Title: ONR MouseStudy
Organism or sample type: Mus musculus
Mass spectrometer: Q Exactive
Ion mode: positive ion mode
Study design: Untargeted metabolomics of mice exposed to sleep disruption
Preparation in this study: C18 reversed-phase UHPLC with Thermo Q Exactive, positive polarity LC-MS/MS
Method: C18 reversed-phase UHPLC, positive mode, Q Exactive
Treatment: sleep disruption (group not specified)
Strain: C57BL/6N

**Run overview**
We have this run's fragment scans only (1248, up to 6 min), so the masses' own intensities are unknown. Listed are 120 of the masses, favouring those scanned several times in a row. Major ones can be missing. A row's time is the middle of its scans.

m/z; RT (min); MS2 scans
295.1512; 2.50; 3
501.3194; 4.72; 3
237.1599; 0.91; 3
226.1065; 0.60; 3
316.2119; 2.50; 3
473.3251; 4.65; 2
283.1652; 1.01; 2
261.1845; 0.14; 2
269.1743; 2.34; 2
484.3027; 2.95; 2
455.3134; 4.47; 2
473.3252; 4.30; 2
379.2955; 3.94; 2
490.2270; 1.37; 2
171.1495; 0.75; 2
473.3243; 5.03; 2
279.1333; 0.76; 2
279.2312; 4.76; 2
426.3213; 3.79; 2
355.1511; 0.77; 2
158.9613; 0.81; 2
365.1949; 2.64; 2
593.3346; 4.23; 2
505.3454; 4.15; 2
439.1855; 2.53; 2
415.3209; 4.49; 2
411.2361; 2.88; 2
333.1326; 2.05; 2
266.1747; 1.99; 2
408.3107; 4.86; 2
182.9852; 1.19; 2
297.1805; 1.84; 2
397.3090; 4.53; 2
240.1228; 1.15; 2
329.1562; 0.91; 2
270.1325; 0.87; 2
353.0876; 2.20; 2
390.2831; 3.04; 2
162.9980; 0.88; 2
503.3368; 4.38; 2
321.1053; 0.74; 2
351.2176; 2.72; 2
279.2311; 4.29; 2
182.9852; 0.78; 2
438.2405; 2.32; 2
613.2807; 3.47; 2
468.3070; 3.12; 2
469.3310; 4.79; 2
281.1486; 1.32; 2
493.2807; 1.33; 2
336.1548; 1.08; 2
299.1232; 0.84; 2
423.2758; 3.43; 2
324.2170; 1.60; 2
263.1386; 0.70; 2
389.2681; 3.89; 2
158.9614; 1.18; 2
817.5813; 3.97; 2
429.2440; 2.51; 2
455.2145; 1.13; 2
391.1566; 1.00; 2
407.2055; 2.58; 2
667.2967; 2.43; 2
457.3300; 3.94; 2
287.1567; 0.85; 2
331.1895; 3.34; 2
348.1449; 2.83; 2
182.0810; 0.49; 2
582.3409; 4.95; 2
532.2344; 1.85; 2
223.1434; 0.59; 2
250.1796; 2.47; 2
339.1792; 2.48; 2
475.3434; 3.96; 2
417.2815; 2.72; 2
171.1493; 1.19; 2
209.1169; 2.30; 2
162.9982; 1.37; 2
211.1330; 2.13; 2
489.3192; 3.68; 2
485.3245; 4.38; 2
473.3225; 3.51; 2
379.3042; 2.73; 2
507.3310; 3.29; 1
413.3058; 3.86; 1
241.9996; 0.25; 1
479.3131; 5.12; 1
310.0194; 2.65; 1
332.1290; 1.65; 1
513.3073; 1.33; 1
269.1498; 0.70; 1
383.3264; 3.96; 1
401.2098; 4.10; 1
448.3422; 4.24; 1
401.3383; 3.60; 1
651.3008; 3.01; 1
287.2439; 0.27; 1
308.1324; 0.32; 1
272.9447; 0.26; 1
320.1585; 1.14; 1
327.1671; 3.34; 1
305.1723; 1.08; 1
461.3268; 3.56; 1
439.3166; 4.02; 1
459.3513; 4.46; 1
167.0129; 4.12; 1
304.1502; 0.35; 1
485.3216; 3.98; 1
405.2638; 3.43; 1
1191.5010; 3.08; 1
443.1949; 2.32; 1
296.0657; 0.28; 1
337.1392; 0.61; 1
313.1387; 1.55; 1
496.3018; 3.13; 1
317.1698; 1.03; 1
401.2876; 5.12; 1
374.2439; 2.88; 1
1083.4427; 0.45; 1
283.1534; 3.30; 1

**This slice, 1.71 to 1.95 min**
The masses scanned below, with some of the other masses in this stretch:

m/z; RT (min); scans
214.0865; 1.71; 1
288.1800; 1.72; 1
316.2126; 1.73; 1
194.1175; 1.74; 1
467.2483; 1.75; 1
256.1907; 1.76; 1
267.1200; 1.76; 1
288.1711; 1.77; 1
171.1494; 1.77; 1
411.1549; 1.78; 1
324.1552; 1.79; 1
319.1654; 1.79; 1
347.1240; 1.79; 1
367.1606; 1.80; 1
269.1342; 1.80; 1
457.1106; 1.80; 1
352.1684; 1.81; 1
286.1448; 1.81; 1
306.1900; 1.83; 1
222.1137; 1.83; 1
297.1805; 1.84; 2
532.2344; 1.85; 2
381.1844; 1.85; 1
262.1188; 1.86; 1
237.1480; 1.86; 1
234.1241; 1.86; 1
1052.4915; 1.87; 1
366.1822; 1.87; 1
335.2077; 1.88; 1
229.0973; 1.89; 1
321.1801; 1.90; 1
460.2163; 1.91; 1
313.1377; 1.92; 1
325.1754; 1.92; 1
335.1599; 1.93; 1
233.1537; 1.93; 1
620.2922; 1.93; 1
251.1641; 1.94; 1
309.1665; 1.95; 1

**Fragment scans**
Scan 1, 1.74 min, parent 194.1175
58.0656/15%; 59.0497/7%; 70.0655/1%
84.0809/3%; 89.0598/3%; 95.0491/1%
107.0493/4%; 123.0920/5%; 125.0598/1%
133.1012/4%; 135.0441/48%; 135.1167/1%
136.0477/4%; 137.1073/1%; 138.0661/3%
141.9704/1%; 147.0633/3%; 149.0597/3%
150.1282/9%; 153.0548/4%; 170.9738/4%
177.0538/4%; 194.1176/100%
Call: Ion C11H16NO2+, likely [M+H]+ of C11H15NO2; structure open. Confidence 0.86.
Assigned peaks:
- 58.0656 = C3H8N+ loss of C8H8O2
- 59.0497 = C3H7O+ loss of C8H9NO
- 84.0809 = C5H10N+ loss of C6H6O2
- 107.0493 = C7H7O+ loss of C4H9NO
- 133.1012 = C10H13+ loss of CH3NO2
- 135.0441 = C8H7O2+ loss of C3H9N
- 149.0597 = C9H9O2+ loss of C2H7N
- 150.1282 = C10H16N+ loss of CO2
- 194.1176 = C11H16NO2+ (precursor)

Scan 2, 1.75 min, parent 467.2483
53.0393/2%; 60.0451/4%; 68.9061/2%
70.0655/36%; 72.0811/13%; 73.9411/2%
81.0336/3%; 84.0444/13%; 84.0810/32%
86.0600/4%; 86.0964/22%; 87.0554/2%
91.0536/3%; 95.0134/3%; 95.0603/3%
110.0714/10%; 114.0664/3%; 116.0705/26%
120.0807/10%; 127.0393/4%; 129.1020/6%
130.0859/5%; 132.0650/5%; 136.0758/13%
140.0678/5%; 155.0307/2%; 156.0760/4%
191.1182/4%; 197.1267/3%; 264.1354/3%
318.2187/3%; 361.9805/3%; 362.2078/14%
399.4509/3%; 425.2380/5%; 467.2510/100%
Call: Tentative composition C20H36N4NaO7+. Another ion of the same compound would help confirm this. Confidence 0.77.
Assigned peaks:
- 53.0393 = C4H5+
- 60.0451 = C2H6NO+
- 70.0655 = C4H8N+
- 72.0811 = C4H10N+
- 81.0336 = C5H5O+
- 84.0444 = C4H6NO+
- 84.0810 = C5H10N+
- 86.0600 = C4H8NO+
- 86.0964 = C5H12N+
- 87.0554 = C3H7N2O+
- 91.0536 = C7H7+
- 95.0134 = C5H3O2+
- 95.0603 = C5H7N2+
- 110.0714 = C5H8N3+
- 114.0664 = C4H8N3O+
- 116.0705 = C5H10NO2+
- 120.0807 = C8H10N+
- 127.0393 = C6H7O3+
- 129.1020 = C6H13N2O+
- 130.0859 = C6H12NO2+
- 132.0650 = C5H10NO3+
- 136.0758 = C8H10NO+
- 140.0678 = C5H11NNaO2+
- 156.0760 = C6H10N3O2+
- 191.1182 = C11H15N2O+
- 197.1267 = C8H18N2NaO2+
- 264.1354 = C13H18N3O3+
- 318.2187 = C18H28N3O2+
- 362.2078 = C19H28N3O4+
- 425.2380 = C18H34N4NaO6+ loss of C2H2O
- 467.2510 = C20H36N4NaO7+ (precursor)

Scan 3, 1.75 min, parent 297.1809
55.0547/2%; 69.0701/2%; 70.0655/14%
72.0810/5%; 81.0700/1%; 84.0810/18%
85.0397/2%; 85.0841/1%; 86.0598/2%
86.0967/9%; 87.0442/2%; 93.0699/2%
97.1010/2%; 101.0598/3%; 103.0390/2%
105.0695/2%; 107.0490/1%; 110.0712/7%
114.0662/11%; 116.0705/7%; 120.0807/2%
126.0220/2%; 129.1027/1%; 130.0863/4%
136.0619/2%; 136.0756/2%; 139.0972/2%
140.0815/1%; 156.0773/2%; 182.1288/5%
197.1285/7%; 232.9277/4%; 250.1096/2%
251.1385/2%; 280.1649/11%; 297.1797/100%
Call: Tentative composition C15H25N2O4+. This scan alone may not settle the call. Confidence 0.79.
Assigned peaks:
- 55.0547 = C4H7+
- 69.0701 = C5H9+
- 70.0655 = C4H8N+
- 72.0810 = C4H10N+
- 81.0700 = C6H9+
- 84.0810 = C5H10N+
- 85.0397 = C3H5N2O+
- 86.0598 = C4H8NO+
- 86.0967 = C5H12N+
- 87.0442 = C4H7O2+
- 93.0699 = C7H9+
- 97.1010 = C7H13+
- 101.0598 = C5H9O2+ loss of C10H16N2O2
- 103.0390 = C4H7O3+ loss of C11H18N2O
- 105.0695 = C8H9+ loss of C7H16N2O4
- 107.0490 = C7H7O+ loss of C8H18N2O3
- 116.0705 = C5H10NO2+ loss of C10H15NO2
- 120.0807 = C8H10N+ loss of C7H15NO4
- 129.1027 = C6H13N2O+ loss of C9H12O3
- 130.0863 = C6H12NO2+ loss of C9H13NO2
- 136.0756 = C8H10NO+ loss of C7H15NO3
- 197.1285 = C10H17N2O2+ loss of C5H8O2
- 251.1385 = C13H19N2O3+ loss of C2H6O
- 297.1797 = C15H25N2O4+ (precursor)

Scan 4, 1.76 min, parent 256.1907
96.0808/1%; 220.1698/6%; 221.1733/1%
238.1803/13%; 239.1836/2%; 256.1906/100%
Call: Ion C14H26NO3+, likely [M+H]+ of C14H25NO3; structure open. Confidence 0.89.
Assigned peaks:
- 96.0808 = C6H10N+ loss of C8H16O3
- 220.1698 = C14H22NO+ loss of 2 H2O
- 238.1803 = C14H24NO2+ loss of H2O
- 256.1906 = C14H26NO3+ (precursor)

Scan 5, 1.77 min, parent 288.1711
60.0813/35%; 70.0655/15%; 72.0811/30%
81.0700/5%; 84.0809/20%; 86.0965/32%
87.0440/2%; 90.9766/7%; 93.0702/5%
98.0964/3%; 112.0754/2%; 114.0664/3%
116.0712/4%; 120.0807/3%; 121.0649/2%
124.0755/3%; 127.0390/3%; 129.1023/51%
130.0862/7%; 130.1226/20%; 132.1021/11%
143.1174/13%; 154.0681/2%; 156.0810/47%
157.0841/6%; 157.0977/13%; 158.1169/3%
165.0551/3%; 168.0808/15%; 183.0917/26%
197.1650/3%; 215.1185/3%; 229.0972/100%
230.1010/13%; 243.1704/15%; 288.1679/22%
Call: Precursor loses C3H9N to 229.0972. Fragments with one fitting formula: 156.0810 C11H10N+, 93.0702 C7H9+, 86.0965 C5H12N+, 84.0809 C5H10N+, 81.0700 C6H9+, 72.0811 C4H10N+, 70.0655 C4H8N+, 60.0813 C3H10N+. Commonly read as 86.0965 (leucine or isoleucine immonium), 84.0809 (lysine or pipecolate immonium), though other structures fit. Candidate ion formulas, none certain: C16H22N3O2+, score 0.39. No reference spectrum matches.

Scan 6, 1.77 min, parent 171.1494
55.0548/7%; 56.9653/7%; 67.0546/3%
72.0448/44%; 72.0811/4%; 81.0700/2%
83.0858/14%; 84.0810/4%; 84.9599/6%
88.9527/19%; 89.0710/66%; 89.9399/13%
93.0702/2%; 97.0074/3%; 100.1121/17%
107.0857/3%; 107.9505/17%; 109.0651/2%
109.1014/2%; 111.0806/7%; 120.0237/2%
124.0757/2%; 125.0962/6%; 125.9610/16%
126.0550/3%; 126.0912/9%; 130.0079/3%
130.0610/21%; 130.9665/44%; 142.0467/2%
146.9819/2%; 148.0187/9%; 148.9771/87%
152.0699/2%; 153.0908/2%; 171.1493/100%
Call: Ion C9H19N2O+, likely [M+H]+ of C9H18N2O; structure open.

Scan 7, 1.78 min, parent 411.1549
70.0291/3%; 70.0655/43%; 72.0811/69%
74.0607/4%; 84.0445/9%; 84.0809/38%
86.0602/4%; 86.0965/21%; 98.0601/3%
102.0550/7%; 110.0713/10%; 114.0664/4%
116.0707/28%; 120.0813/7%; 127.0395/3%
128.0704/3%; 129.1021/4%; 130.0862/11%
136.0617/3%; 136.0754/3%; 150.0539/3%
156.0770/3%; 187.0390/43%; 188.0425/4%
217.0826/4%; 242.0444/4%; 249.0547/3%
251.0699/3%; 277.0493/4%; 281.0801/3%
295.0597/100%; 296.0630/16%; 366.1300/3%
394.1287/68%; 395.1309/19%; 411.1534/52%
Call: Precursor loses NH3 to 394.1287. Candidate ion formulas, none certain: C22H23N2O6+, score 0.72; C14H27N4O8S+, score 0.20. Assuming C22H23N2O6+: fragment formulas: 394.1287 C22H20NO6+, 295.0597 C17H11O5+, 277.0493 C17H9O4+, 242.0444 C13H8NO4+, 187.0390 C11H7O3+, 130.0862 C6H12NO2+, 129.1021 C6H13N2O+, 120.0813 C8H10N+, 116.0707 C5H10NO2+, 102.0550 C4H8NO2+, 86.0965 C5H12N+, 84.0809 C5H10N+, 84.0445 C4H6NO+, 72.0811 C4H10N+, 70.0655 C4H8N+. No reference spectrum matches.

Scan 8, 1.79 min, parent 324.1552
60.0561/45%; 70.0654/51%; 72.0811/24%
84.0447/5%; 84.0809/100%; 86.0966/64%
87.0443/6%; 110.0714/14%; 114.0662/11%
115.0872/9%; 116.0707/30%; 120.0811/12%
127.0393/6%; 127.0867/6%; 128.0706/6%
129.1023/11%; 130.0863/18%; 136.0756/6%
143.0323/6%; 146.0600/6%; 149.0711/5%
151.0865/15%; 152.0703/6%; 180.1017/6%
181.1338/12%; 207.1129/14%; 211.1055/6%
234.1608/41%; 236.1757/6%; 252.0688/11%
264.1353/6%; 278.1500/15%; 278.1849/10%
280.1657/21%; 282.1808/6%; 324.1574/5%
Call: Precursor loses CO2 to 280.1657, CH2O2 to 278.1500. Candidate ion formulas, none certain: C15H22N3O5+, score 0.82. The first would be C15H21N3O5 as [M+H]+. Assuming C15H22N3O5+: peaks explained: 280.1657 C14H22N3O3+, 278.1500 C14H20N3O3+, 264.1353 C13H18N3O3+, 236.1757 C13H22N3O+, 234.1608 C13H20N3O+, 207.1129 C11H15N2O2+, 181.1338 C10H17N2O+, 180.1017 C10H14NO2+, 152.0703 C8H10NO2+, 151.0865 C8H11N2O+, 149.0711 C8H9N2O+, 146.0600 C9H8NO+, 136.0756 C8H10NO+, 130.0863 C6H12NO2+, 129.1023 C6H13N2O+, 128.0706 C6H10NO2+, 127.0867 C6H11N2O+, 127.0393 C6H7O3+, 120.0811 C8H10N+, 116.0707 C5H10NO2+, 115.0872 C5H11N2O+, 114.0662 C4H8N3O+, 110.0714 C5H8N3+, 87.0443 C4H7O2+, 86.0966 C5H12N+, 84.0809 C5H10N+, 84.0447 C4H6NO+, 72.0811 C4H10N+, 70.0654 C4H8N+. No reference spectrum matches.

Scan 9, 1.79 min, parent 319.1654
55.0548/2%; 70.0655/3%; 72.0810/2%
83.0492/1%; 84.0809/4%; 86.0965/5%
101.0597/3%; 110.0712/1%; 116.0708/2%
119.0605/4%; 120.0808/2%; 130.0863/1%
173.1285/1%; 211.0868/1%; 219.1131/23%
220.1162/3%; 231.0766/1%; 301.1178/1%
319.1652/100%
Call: Tentative composition C17H23N2O4+. Confidence 0.50.
Assigned peaks:
- 55.0548 = C4H7+
- 70.0655 = C4H8N+
- 72.0810 = C4H10N+
- 83.0492 = C5H7O+
- 84.0809 = C5H10N+
- 86.0965 = C5H12N+
- 101.0597 = C5H9O2+
- 116.0708 = C5H10NO2+
- 119.0605 = C7H7N2+
- 120.0808 = C8H10N+ loss of C9H13NO4
- 130.0863 = C6H12NO2+ loss of C11H11NO2
- 173.1285 = C8H17N2O2+ loss of C9H6O2
- 219.1131 = C12H15N2O2+ loss of C5H8O2
- 231.0766 = C12H11N2O3+ loss of C5H12O
- 319.1652 = C17H23N2O4+ (precursor)
Ranked candidates for C17H23N2O4 [M]+:
- O=C(O)CCCCn1c[n+](CCCCC(=O)O)c2ccccc21 (in silico) (0.15)
- none of these (0.85)

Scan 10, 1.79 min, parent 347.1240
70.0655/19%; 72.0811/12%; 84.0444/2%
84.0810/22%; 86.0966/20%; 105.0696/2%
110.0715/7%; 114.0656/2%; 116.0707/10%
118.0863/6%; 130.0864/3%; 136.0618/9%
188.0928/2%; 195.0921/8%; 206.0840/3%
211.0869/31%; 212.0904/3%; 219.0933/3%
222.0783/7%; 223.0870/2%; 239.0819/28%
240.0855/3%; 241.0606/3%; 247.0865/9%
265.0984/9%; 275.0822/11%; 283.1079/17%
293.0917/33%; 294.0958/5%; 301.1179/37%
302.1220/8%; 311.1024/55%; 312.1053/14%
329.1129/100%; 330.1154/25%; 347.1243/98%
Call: Tentative composition C17H19N2O6+. Confidence 0.69.
Assigned peaks:
- 70.0655 = C4H8N+
- 72.0811 = C4H10N+
- 84.0810 = C5H10N+
- 86.0966 = C5H12N+
- 116.0707 = C5H10NO2+
- 118.0863 = C5H12NO2+
- 195.0921 = C13H11N2+ loss of C4H8O6
- 211.0869 = C13H11N2O+ loss of C4H8O5
- 239.0819 = C14H11N2O2+ loss of C3H8O4
- 247.0865 = C16H11N2O+
- 265.0984 = C16H13N2O2+
- 275.0822 = C17H11N2O2+
- 283.1079 = C16H15N2O3+ loss of CH2O2 + H2O
- 293.0917 = C17H13N2O3+ loss of 3 H2O
- 301.1179 = C16H17N2O4+ loss of CH2O2
- 311.1024 = C17H15N2O4+ loss of 2 H2O
- 329.1129 = C17H17N2O5+ loss of H2O
- 347.1243 = C17H19N2O6+ (precursor)
Ranked candidates for C17H18N2O6 [M+H]+:
- O=C(O)c1cc2c([nH]c3ccccc32)c(C(O)CC(O)C(O)CO)n1 (in silico) (0.11)
- none of these (0.89)

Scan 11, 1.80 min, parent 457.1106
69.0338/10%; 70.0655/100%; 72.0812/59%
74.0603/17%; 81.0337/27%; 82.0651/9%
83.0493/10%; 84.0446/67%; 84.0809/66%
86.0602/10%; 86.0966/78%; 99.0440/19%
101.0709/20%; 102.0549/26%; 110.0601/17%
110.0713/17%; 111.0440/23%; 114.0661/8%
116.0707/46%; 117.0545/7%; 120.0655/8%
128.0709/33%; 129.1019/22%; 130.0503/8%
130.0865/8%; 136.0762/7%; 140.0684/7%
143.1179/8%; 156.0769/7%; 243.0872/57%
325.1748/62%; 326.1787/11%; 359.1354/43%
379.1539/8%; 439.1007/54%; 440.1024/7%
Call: [M+H]+ of C17H21N4O9P; best candidate, uncertain: flavin mononucleotide, Cc1cc2nc3c(O)nc(=O)nc-3n(CC(O)C(O)C(O)COP(=O)(O)O)c2cc1C. Confidence 0.59. Likely class: Pteridines and derivatives.
Assigned peaks:
- 69.0338 = C4H5O+
- 70.0655 = C4H8N+
- 72.0812 = C4H10N+
- 74.0603 = C3H8NO+
- 81.0337 = C5H5O+
- 82.0651 = C5H8N+
- 83.0493 = C5H7O+
- 84.0446 = C4H6NO+
- 84.0809 = C5H10N+
- 86.0602 = C4H8NO+
- 86.0966 = C5H12N+
- 99.0440 = C5H7O2+
- 101.0709 = C4H9N2O+
- 102.0549 = C4H8NO2+
- 110.0601 = C6H8NO+
- 110.0713 = C5H8N3+
- 111.0440 = C6H7O2+
- 114.0661 = C4H8N3O+
- 116.0707 = C5H10NO2+
- 117.0545 = C5H9O3+
- 120.0655 = C4H10NO3+
- 128.0709 = C6H10NO2+
- 129.1019 = C6H13N2O+
- 130.0503 = C5H8NO3+
- 130.0865 = C6H12NO2+
- 136.0762 = C8H10NO+
- 143.1179 = C7H15N2O+
- 156.0769 = C6H10N3O2+
- 359.1354 = C17H19N4O5+ loss of H3PO4
- 439.1007 = C17H20N4O8P+ loss of H2O
Ranked candidates for C17H21N4O9P [M+H]+:
- flavin mononucleotide, Cc1cc2nc3c(O)nc(=O)nc-3n(CC(O)C(O)C(O)COP(=O)(O)O)c2cc1C (0.59)
- Cc1cc2nc3c(=O)[nH]c(=O)nc-3n(CC(O)C(OP(=O)(O)O)C(O)CO)c2cc1C (0.14)
- Cc1cc2nc3c(=O)[nH]c(=O)nc-3n(CC(O)C(O)C(CO)OP(=O)(O)O)c2cc1C (0.09)
- Cc1ccc2c(nc3c(=O)[nH]c(=O)nc-3n2CC(O)C(O)C(O)COP(=O)(O)O)c1C (0.06)
- Cc1cc2nc3c(=O)n(P(=O)(O)O)c(=O)nc-3n(CC(O)C(O)C(O)CO)c2cc1C (0.05)
- none of these (0.07)

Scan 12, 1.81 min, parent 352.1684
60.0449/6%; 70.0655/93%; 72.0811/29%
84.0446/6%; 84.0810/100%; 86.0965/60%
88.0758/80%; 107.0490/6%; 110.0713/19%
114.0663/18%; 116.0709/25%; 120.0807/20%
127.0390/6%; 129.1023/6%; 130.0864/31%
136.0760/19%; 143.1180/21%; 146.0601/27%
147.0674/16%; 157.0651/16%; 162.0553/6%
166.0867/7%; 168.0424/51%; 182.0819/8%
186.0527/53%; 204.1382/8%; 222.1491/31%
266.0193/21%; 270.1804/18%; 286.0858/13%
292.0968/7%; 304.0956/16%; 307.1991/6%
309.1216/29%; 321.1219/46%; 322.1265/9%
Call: Fragments with one fitting formula: 120.0807 C8H10N+, 116.0709 C5H10NO2+, 88.0758 C4H10NO+, 86.0965 C5H12N+, 84.0810 C5H10N+, 84.0446 C4H6NO+, 72.0811 C4H10N+, 70.0655 C4H8N+, 60.0449 C2H6NO+. Commonly read as 120.0807 (phenylalanine immonium), 86.0965 (leucine or isoleucine immonium), 84.0810 (lysine or pipecolate immonium), though other structures fit. No confident formula. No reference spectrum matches.

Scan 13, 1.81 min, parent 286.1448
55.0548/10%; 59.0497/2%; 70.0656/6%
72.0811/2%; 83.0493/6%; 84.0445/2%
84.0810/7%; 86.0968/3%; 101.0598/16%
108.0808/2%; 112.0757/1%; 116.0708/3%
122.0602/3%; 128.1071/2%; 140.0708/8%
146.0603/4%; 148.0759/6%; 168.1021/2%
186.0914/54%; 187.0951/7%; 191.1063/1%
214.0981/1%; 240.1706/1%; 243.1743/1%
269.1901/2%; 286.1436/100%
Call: Composition C17H20NO3+; not identified further. Confidence 0.99.
Assigned peaks:
- 55.0548 = C4H7+
- 70.0656 = C4H8N+
- 83.0493 = C5H7O+
- 84.0810 = C5H10N+
- 86.0968 = C5H12N+
- 101.0598 = C5H9O2+ loss of C12H11NO
- 116.0708 = C5H10NO2+ loss of C12H10O
- 122.0602 = C7H8NO+ loss of C10H12O2
- 140.0708 = C7H10NO2+ loss of C10H10O
- 146.0603 = C9H8NO+ loss of C8H12O2
- 148.0759 = C9H10NO+ loss of C8H10O2
- 186.0914 = C12H12NO+ loss of C5H8O2
- 286.1436 = C17H20NO3+ (precursor)

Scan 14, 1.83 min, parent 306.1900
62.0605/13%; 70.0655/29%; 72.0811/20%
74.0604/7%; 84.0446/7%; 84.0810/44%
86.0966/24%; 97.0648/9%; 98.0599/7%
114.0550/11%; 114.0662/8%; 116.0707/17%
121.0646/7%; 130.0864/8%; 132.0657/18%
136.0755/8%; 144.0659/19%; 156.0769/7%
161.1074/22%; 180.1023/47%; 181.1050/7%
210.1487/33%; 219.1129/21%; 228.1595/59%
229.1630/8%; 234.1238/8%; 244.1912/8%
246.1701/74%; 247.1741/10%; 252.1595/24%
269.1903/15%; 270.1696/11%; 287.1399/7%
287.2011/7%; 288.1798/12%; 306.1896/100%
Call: Ion C14H28NO6+, likely [M+H]+ of C14H27NO6; structure open. Confidence 0.87.
Assigned peaks:
- 62.0605 = C2H8NO+
- 70.0655 = C4H8N+
- 72.0811 = C4H10N+
- 74.0604 = C3H8NO+
- 84.0446 = C4H6NO+
- 84.0810 = C5H10N+
- 86.0966 = C5H12N+
- 97.0648 = C6H9O+
- 98.0599 = C5H8NO+
- 114.0550 = C5H8NO2+ loss of C9H20O4
- 116.0707 = C5H10NO2+ loss of C9H18O4
- 121.0646 = C8H9O+
- 130.0864 = C6H12NO2+ loss of C8H16O4
- 132.0657 = C5H10NO3+ loss of C9H18O3
- 136.0755 = C8H10NO+
- 144.0659 = C6H10NO3+ loss of C8H18O3
- 210.1487 = C12H20NO2+
- 228.1595 = C12H22NO3+ loss of C2H6O3
- 234.1238 = C14H18O3+•
- 244.1912 = C13H26NO3+ loss of CH2O3
- 246.1701 = C12H24NO4+ loss of C2H4O2
- 252.1595 = C14H22NO3+ loss of 3 H2O
- 270.1696 = C14H24NO4+ loss of 2 H2O
- 288.1798 = C14H26NO5+ loss of H2O
- 306.1896 = C14H28NO6+ (precursor)

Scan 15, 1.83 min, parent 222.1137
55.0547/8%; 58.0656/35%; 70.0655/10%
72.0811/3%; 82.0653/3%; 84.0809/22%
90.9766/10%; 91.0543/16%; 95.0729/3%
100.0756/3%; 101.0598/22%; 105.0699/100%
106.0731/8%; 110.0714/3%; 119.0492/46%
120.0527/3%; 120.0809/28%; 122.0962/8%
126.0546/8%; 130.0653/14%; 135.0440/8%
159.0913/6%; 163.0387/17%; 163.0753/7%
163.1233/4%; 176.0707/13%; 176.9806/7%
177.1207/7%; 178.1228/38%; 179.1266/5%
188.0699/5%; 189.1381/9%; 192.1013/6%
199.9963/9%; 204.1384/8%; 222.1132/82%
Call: Tentative composition C12H16NO3+. This scan alone may not settle the call. Confidence 0.71.
Assigned peaks:
- 55.0547 = C4H7+ loss of C8H9NO3
- 58.0656 = C3H8N+ loss of C9H8O3
- 70.0655 = C4H8N+ loss of C8H8O3
- 84.0809 = C5H10N+ loss of C7H6O3
- 91.0543 = C7H7+ loss of C5H9NO3
- 101.0598 = C5H9O2+ loss of C7H7NO
- 105.0699 = C8H9+ loss of C4H7NO3
- 119.0492 = C8H7O+ loss of C4H9NO2
- 120.0809 = C8H10N+ loss of C4H6O3
- 122.0962 = C8H12N+ loss of C4H4O3
- 126.0546 = C6H8NO2+ loss of C6H8O
- 130.0653 = C9H8N+ loss of C3H8O3
- 135.0440 = C8H7O2+ loss of C4H9NO
- 163.0387 = C9H7O3+ loss of C3H9N
- 163.0753 = C10H11O2+ loss of C2H5NO
- 176.0707 = C10H10NO2+ loss of C2H6O
- 178.1228 = C11H16NO+ loss of CO2
- 188.0699 = C11H10NO2+
- 192.1013 = C11H14NO2+ loss of CH2O
- 222.1132 = C12H16NO3+ (precursor)

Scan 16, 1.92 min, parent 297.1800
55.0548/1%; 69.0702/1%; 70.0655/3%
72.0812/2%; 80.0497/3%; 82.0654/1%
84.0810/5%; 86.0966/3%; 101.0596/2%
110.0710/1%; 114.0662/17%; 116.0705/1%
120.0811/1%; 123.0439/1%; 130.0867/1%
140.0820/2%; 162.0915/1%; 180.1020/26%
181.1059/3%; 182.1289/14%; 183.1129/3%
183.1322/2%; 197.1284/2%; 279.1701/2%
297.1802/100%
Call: Fragments with one fitting formula: 116.0705 C5H10NO2+, 86.0966 C5H12N+, 84.0810 C5H10N+, 80.0497 C5H6N+, 72.0812 C4H10N+, 70.0655 C4H8N+. Commonly read as 84.0810 (lysine or pipecolate immonium), though other structures fit. No confident formula. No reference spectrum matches.

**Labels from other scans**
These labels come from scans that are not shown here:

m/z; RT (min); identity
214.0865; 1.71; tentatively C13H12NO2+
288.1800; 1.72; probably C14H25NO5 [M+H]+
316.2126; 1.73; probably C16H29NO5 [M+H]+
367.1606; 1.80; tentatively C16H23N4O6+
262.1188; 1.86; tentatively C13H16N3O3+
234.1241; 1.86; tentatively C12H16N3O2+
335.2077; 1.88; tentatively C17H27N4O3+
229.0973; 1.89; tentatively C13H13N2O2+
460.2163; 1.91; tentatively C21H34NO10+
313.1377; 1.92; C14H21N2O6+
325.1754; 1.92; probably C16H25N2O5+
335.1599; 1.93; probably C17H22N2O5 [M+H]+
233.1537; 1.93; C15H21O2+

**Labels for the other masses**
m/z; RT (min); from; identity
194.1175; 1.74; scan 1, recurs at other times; probably C11H15NO2 [M+H]+ (perhaps background, or a peak's tail)
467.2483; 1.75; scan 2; tentatively C20H36N4NaO7+
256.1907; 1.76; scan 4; probably C14H25NO3 [M+H]+
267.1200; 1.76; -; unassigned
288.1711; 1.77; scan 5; unassigned
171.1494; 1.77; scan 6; probably C9H18N2O [M+H]+
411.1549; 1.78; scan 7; unassigned
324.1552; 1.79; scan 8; unassigned
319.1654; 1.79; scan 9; tentatively C17H23N2O4+
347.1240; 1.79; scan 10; tentatively C17H19N2O6+
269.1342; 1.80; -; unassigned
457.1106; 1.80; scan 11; tentatively flavin mononucleotide, C17H21N4O9P [M+H]+
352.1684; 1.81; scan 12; unassigned
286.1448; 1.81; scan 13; C17H20NO3+
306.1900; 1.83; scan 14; probably C14H27NO6 [M+H]+
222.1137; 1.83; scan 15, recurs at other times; tentatively C12H16NO3+ (perhaps background, or a peak's tail)
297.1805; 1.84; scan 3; tentatively C15H25N2O4+
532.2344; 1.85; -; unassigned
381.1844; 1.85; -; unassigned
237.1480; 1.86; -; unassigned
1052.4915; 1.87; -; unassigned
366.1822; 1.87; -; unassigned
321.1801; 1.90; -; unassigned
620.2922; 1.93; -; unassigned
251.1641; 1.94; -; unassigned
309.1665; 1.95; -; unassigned